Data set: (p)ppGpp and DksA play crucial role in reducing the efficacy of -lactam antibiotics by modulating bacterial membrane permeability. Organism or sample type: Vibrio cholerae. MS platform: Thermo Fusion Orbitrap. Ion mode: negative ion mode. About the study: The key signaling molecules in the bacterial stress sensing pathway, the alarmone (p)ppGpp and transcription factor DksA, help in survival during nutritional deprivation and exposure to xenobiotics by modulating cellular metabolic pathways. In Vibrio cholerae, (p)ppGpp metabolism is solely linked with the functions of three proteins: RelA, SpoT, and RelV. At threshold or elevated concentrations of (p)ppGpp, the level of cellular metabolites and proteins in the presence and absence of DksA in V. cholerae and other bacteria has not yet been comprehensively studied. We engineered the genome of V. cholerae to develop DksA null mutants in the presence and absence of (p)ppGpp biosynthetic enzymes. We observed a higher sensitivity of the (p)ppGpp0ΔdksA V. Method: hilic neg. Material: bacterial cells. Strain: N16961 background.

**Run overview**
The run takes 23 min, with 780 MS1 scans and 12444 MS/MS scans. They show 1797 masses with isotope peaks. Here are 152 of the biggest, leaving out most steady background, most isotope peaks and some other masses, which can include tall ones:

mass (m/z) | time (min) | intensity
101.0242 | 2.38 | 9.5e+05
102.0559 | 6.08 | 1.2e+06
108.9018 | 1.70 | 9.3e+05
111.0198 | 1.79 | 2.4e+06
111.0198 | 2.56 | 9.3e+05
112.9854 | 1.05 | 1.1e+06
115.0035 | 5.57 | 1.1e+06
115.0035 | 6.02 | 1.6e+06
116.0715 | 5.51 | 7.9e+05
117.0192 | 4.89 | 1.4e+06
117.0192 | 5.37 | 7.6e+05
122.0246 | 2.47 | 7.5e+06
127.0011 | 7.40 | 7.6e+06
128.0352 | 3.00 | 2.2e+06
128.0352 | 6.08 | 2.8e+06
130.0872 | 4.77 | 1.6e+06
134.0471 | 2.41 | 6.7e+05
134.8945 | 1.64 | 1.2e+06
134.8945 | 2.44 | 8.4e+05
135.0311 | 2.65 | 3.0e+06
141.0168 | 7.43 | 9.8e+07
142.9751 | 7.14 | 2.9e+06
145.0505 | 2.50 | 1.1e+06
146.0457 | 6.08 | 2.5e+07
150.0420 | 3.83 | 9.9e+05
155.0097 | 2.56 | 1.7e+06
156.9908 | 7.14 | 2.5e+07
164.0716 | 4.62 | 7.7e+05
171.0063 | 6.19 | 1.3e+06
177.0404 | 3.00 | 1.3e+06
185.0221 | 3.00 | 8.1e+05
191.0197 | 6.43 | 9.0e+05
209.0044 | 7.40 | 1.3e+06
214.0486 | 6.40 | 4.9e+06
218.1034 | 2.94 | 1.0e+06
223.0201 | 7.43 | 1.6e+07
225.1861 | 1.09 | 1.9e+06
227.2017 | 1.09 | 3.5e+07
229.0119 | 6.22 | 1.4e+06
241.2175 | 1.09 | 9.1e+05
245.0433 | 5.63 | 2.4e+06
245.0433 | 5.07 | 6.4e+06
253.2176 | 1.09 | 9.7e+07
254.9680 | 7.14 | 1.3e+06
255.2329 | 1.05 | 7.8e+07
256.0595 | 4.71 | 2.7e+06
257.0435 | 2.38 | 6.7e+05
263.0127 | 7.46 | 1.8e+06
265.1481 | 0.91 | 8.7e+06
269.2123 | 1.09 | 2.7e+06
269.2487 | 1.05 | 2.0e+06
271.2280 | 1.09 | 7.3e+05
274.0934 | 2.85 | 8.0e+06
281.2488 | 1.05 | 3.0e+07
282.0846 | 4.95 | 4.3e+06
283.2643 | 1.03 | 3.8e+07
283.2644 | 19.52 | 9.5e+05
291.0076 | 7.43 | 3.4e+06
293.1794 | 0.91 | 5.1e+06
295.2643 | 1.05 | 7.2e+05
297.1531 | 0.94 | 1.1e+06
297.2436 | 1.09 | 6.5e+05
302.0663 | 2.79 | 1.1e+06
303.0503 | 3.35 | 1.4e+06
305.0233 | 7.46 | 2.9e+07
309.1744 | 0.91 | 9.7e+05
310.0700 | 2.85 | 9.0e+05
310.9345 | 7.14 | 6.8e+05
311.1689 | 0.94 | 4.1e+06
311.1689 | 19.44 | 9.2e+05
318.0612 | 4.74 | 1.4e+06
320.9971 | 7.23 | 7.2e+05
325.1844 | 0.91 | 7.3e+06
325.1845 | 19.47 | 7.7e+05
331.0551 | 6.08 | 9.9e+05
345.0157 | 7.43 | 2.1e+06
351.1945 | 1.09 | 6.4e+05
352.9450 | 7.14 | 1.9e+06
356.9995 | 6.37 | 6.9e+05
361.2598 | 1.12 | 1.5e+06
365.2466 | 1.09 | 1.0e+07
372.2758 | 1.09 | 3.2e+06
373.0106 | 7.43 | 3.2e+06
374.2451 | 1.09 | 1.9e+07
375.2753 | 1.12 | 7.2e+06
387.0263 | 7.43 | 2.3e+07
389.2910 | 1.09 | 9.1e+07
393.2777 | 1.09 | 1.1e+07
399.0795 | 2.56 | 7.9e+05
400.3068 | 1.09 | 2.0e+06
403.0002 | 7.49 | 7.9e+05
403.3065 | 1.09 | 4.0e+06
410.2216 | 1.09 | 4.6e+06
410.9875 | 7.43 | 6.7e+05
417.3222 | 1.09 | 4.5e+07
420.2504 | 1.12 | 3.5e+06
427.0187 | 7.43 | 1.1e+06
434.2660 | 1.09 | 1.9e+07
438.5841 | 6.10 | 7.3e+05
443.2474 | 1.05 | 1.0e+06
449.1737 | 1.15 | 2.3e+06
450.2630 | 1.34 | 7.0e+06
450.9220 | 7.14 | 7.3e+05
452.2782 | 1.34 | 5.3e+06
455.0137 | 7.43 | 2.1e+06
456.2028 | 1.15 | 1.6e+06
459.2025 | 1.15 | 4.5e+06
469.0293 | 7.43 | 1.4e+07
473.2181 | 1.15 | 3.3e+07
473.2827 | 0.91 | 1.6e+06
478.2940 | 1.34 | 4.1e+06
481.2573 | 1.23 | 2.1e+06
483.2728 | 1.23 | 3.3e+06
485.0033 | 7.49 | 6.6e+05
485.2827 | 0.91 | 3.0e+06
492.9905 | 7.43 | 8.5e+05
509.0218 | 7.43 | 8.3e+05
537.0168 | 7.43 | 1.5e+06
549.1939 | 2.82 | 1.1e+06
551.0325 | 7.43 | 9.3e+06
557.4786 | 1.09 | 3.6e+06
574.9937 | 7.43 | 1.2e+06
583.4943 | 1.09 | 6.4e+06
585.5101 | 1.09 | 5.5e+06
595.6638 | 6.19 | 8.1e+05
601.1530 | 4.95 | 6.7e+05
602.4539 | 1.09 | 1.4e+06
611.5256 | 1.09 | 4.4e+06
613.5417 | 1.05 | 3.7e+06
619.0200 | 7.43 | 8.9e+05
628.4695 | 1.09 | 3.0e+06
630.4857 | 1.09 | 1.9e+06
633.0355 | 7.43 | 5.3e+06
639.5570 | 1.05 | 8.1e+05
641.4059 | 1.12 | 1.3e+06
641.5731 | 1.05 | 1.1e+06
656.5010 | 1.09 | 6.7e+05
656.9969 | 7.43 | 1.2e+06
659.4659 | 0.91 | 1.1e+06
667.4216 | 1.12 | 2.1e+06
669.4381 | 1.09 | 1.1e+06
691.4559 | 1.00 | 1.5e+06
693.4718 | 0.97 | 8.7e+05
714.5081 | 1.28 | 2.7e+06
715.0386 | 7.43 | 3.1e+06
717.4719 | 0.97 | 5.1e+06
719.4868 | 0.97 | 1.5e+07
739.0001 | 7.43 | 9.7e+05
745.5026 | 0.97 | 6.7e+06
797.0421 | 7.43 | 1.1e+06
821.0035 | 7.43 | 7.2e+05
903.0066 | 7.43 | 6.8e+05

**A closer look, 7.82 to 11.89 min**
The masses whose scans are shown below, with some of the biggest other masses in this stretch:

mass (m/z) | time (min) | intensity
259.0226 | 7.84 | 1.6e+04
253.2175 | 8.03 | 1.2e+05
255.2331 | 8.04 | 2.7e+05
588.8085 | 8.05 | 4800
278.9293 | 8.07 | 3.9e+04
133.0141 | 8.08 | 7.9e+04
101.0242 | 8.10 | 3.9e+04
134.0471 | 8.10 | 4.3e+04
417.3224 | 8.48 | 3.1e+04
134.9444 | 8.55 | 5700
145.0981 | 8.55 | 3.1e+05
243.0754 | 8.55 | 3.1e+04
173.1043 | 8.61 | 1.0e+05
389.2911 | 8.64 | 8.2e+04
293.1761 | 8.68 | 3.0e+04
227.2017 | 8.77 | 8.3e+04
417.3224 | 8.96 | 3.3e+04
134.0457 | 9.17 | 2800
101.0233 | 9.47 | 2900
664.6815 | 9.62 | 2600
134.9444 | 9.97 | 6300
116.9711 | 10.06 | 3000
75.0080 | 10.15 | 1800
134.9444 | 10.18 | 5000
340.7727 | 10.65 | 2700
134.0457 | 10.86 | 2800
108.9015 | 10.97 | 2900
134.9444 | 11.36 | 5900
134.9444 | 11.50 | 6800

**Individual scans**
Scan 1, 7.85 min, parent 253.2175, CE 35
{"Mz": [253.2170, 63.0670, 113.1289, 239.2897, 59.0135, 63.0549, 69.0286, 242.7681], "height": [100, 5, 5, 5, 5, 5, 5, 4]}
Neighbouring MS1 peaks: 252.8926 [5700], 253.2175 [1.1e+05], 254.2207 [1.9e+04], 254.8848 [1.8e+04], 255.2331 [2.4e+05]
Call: Ion formula probably C16H29O2-.

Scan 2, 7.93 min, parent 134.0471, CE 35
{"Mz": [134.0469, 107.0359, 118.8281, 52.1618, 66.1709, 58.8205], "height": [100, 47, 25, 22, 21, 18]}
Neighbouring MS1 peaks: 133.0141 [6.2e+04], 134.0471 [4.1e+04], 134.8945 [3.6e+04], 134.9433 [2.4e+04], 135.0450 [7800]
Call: Composition C5H4N5-; not identified further. This scan alone may not settle the call.

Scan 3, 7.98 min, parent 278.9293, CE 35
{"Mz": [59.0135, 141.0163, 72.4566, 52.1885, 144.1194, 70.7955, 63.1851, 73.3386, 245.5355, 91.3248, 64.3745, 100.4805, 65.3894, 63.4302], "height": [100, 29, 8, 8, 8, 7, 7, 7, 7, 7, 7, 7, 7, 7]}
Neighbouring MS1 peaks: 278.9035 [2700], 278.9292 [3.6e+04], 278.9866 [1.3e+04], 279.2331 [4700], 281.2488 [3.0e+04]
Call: Likely salt cluster ion: C4H6O8ClNaK-. This scan alone may not settle the call.

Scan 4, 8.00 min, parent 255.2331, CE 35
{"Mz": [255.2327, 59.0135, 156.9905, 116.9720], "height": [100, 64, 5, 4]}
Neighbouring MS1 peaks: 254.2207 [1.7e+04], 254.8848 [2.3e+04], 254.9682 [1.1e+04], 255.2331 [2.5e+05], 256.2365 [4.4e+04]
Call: Ion C16H31O2-, likely [M-H]- of C16H32O2; structure open. This scan alone may not settle the call.
Structure candidates for C16H32O2 [M-H]-, most likely first: Tetradecyl acetate, CCCCCCCCCCCCCCOC(C)=O 0.12; tetradecan-2-yl acetate, CCCCCCCCCCCCC(C)OC(C)=O 0.03; something else 0.85
Fragment ions: 59.0135 C2H3O2- (loss of C14H28); 255.2327 C16H31O2- (precursor)

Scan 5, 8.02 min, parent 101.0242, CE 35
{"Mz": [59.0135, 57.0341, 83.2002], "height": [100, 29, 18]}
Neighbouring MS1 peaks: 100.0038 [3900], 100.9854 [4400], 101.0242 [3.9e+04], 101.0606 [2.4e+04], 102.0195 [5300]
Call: Composition C4H5O3-; not identified further.
Fragment ions: 57.0341 C3H5O- (loss of CO2); 59.0135 C2H3O2- (loss of C2H2O)

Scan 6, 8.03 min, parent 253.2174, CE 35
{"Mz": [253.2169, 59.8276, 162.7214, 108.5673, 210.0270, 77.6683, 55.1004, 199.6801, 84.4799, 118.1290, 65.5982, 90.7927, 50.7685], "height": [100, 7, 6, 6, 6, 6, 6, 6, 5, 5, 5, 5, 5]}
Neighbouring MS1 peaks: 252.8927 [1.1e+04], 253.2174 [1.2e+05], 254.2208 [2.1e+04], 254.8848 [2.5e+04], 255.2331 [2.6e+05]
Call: Ion formula probably C16H29O2-. This scan alone may not settle the call.

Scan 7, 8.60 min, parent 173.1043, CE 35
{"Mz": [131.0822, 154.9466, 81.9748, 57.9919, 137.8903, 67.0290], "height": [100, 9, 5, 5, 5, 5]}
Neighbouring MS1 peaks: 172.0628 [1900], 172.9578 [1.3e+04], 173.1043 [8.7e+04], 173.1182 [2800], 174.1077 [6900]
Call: Ion C6H13N4O2-, likely [M-H]- of C6H14N4O2; structure open.
Structure candidates for C6H14N4O2 [M-H]-, most likely first: Arginine, NC(N)=NCCCC(N)C(=O)O 0.47; something else 0.53
Fragment ions: 67.0290 C3H3N2- (loss of C3H10N2O2); 131.0822 C5H11N2O2- (loss of CH2N2)

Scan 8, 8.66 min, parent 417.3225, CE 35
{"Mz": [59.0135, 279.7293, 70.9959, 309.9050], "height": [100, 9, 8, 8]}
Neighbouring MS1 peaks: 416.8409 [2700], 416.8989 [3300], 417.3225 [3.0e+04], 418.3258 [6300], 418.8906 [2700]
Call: Composition C23H45O6-; not identified further.
Fragment ions: 59.0135 C2H3O2-

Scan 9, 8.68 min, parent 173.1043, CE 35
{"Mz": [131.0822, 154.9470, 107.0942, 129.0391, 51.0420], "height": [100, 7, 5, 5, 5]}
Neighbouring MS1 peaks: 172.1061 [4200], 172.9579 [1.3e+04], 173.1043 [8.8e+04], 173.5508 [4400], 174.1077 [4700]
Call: Ion C6H13N4O2-, likely [M-H]- of C6H14N4O2; structure open.
Structure candidates for C6H14N4O2 [M-H]-, most likely first: Arginine, NC(N)=NCCCC(N)C(=O)O 0.15; something else 0.85
Fragment ions: 131.0822 C5H11N2O2- (loss of CH2N2)

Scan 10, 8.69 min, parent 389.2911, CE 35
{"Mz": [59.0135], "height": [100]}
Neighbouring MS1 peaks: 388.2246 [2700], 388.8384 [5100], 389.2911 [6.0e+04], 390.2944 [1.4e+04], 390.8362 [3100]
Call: Composition C21H41O6-; not identified further.
Fragment ions: 59.0135 C2H3O2-

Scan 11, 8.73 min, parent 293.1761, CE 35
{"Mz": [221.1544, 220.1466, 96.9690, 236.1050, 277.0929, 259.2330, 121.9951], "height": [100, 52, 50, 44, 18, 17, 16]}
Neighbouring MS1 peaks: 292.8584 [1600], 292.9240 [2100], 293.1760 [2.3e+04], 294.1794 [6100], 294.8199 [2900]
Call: Composition C17H25O4-; not identified further.
Fragment ions: 220.1466 C14H20O2-•; 221.1544 C14H21O2- (loss of C3H4O2); 236.1050 C13H16O4-•

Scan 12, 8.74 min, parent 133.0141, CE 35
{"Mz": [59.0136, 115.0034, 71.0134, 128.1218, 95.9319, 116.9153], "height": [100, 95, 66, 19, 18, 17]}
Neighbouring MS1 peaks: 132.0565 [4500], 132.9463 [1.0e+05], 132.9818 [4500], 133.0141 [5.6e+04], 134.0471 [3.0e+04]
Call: Composition C4H5O5-; not identified further.
Fragment ions: 59.0136 C2H3O2- (loss of C2H2O3); 71.0134 C3H3O2- (loss of CH2O3); 115.0034 C4H3O4- (loss of H2O)

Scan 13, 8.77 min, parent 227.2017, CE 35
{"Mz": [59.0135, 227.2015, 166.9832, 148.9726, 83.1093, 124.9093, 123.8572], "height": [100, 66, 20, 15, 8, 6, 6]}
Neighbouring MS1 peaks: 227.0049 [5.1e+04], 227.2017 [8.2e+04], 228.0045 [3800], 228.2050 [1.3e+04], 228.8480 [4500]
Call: Ion C14H27O2-, likely [M-H]- of C14H28O2; structure open. Likely class: Fatty Acyls.
Structure candidates for C14H28O2 [M-H]-, most likely first: Dodecyl acetate, CCCCCCCCCCCCOC(C)=O 0.11; Myristic acid, CCCCCCCCCCCCCC(=O)O 0.10; something else 0.79
Fragment ions: 59.0135 C2H3O2- (loss of C12H24); 227.2015 C14H27O2- (precursor)

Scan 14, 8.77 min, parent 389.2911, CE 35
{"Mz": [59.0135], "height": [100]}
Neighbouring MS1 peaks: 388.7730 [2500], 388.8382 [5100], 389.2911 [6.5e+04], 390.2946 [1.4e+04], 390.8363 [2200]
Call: Composition C21H41O6-; not identified further.
Fragment ions: 59.0135 C2H3O2-

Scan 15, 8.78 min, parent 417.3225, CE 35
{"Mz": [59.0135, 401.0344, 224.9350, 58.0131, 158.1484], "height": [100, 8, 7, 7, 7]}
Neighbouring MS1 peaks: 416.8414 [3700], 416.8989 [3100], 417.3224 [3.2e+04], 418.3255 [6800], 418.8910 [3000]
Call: Composition C23H45O6-; not identified further.
Fragment ions: 59.0135 C2H3O2-

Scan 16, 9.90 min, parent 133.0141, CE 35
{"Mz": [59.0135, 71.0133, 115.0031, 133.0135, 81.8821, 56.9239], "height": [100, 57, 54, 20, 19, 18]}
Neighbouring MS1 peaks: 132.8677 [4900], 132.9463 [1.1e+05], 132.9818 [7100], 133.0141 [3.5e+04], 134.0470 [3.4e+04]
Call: Composition C4H5O5-; not identified further.
Fragment ions: 59.0135 C2H3O2- (loss of C2H2O3); 71.0133 C3H3O2- (loss of CH2O3); 115.0031 C4H3O4- (loss of H2O); 133.0135 C4H5O5- (precursor)

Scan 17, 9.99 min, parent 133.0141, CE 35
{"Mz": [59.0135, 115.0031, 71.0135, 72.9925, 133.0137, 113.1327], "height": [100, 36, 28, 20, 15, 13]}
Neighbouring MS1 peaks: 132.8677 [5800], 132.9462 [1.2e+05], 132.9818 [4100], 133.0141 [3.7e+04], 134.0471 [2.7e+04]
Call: Composition C4H5O5-; not identified further.
Fragment ions: 59.0135 C2H3O2- (loss of C2H2O3); 71.0135 C3H3O2- (loss of CH2O3); 72.9925 C2HO3- (loss of C2H4O2); 115.0031 C4H3O4- (loss of H2O); 133.0137 C4H5O5- (precursor)

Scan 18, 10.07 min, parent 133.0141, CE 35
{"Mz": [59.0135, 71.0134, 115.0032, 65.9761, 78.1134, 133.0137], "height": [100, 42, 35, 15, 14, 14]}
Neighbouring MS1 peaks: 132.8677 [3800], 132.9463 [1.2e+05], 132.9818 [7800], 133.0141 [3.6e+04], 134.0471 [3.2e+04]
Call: Composition C4H5O5-; not identified further.
Fragment ions: 59.0135 C2H3O2- (loss of C2H2O3); 71.0134 C3H3O2- (loss of CH2O3); 115.0032 C4H3O4- (loss of H2O); 133.0137 C4H5O5- (precursor)

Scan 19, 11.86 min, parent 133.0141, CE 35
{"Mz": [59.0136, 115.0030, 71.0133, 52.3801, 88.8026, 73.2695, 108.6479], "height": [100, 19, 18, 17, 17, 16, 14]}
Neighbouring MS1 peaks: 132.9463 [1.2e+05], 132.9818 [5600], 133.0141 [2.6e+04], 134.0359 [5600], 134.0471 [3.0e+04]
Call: Composition C4H5O5-; not identified further. The spectrum may be mixed.
Fragment ions: 59.0136 C2H3O2- (loss of C2H2O3); 71.0133 C3H3O2- (loss of CH2O3); 115.0030 C4H3O4- (loss of H2O)

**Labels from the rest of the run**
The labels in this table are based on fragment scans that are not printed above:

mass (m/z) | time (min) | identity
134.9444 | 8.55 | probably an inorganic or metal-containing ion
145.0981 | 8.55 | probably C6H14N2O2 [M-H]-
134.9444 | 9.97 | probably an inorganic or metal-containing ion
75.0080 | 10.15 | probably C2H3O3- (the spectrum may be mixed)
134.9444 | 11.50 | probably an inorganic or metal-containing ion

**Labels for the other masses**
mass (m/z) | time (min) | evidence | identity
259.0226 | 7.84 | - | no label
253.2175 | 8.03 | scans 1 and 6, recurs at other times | tentatively C16H29O2- (perhaps background, or a peak's tail)
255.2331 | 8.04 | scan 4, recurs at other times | probably C16H32O2 [M-H]- (perhaps background, or a peak's tail)
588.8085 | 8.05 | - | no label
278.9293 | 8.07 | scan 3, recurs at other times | probably a salt cluster ion (perhaps background, or a peak's tail)
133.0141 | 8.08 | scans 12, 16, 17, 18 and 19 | C4H5O5-
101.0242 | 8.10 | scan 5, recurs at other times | C4H5O3- (perhaps background, or a peak's tail)
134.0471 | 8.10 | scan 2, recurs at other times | probably C5H4N5- (perhaps background, or a peak's tail)
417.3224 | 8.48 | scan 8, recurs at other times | C23H45O6- (perhaps background, or a peak's tail)
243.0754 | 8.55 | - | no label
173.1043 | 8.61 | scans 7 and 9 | probably C6H14N4O2 [M-H]-
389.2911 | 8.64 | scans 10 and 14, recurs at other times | C21H41O6- (perhaps background, or a peak's tail)
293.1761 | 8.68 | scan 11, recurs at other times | C17H25O4- (perhaps background, or a peak's tail)
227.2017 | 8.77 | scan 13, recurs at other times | probably C14H28O2 [M-H]- (perhaps background, or a peak's tail)
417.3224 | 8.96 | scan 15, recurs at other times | C23H45O6- (perhaps background, or a peak's tail)
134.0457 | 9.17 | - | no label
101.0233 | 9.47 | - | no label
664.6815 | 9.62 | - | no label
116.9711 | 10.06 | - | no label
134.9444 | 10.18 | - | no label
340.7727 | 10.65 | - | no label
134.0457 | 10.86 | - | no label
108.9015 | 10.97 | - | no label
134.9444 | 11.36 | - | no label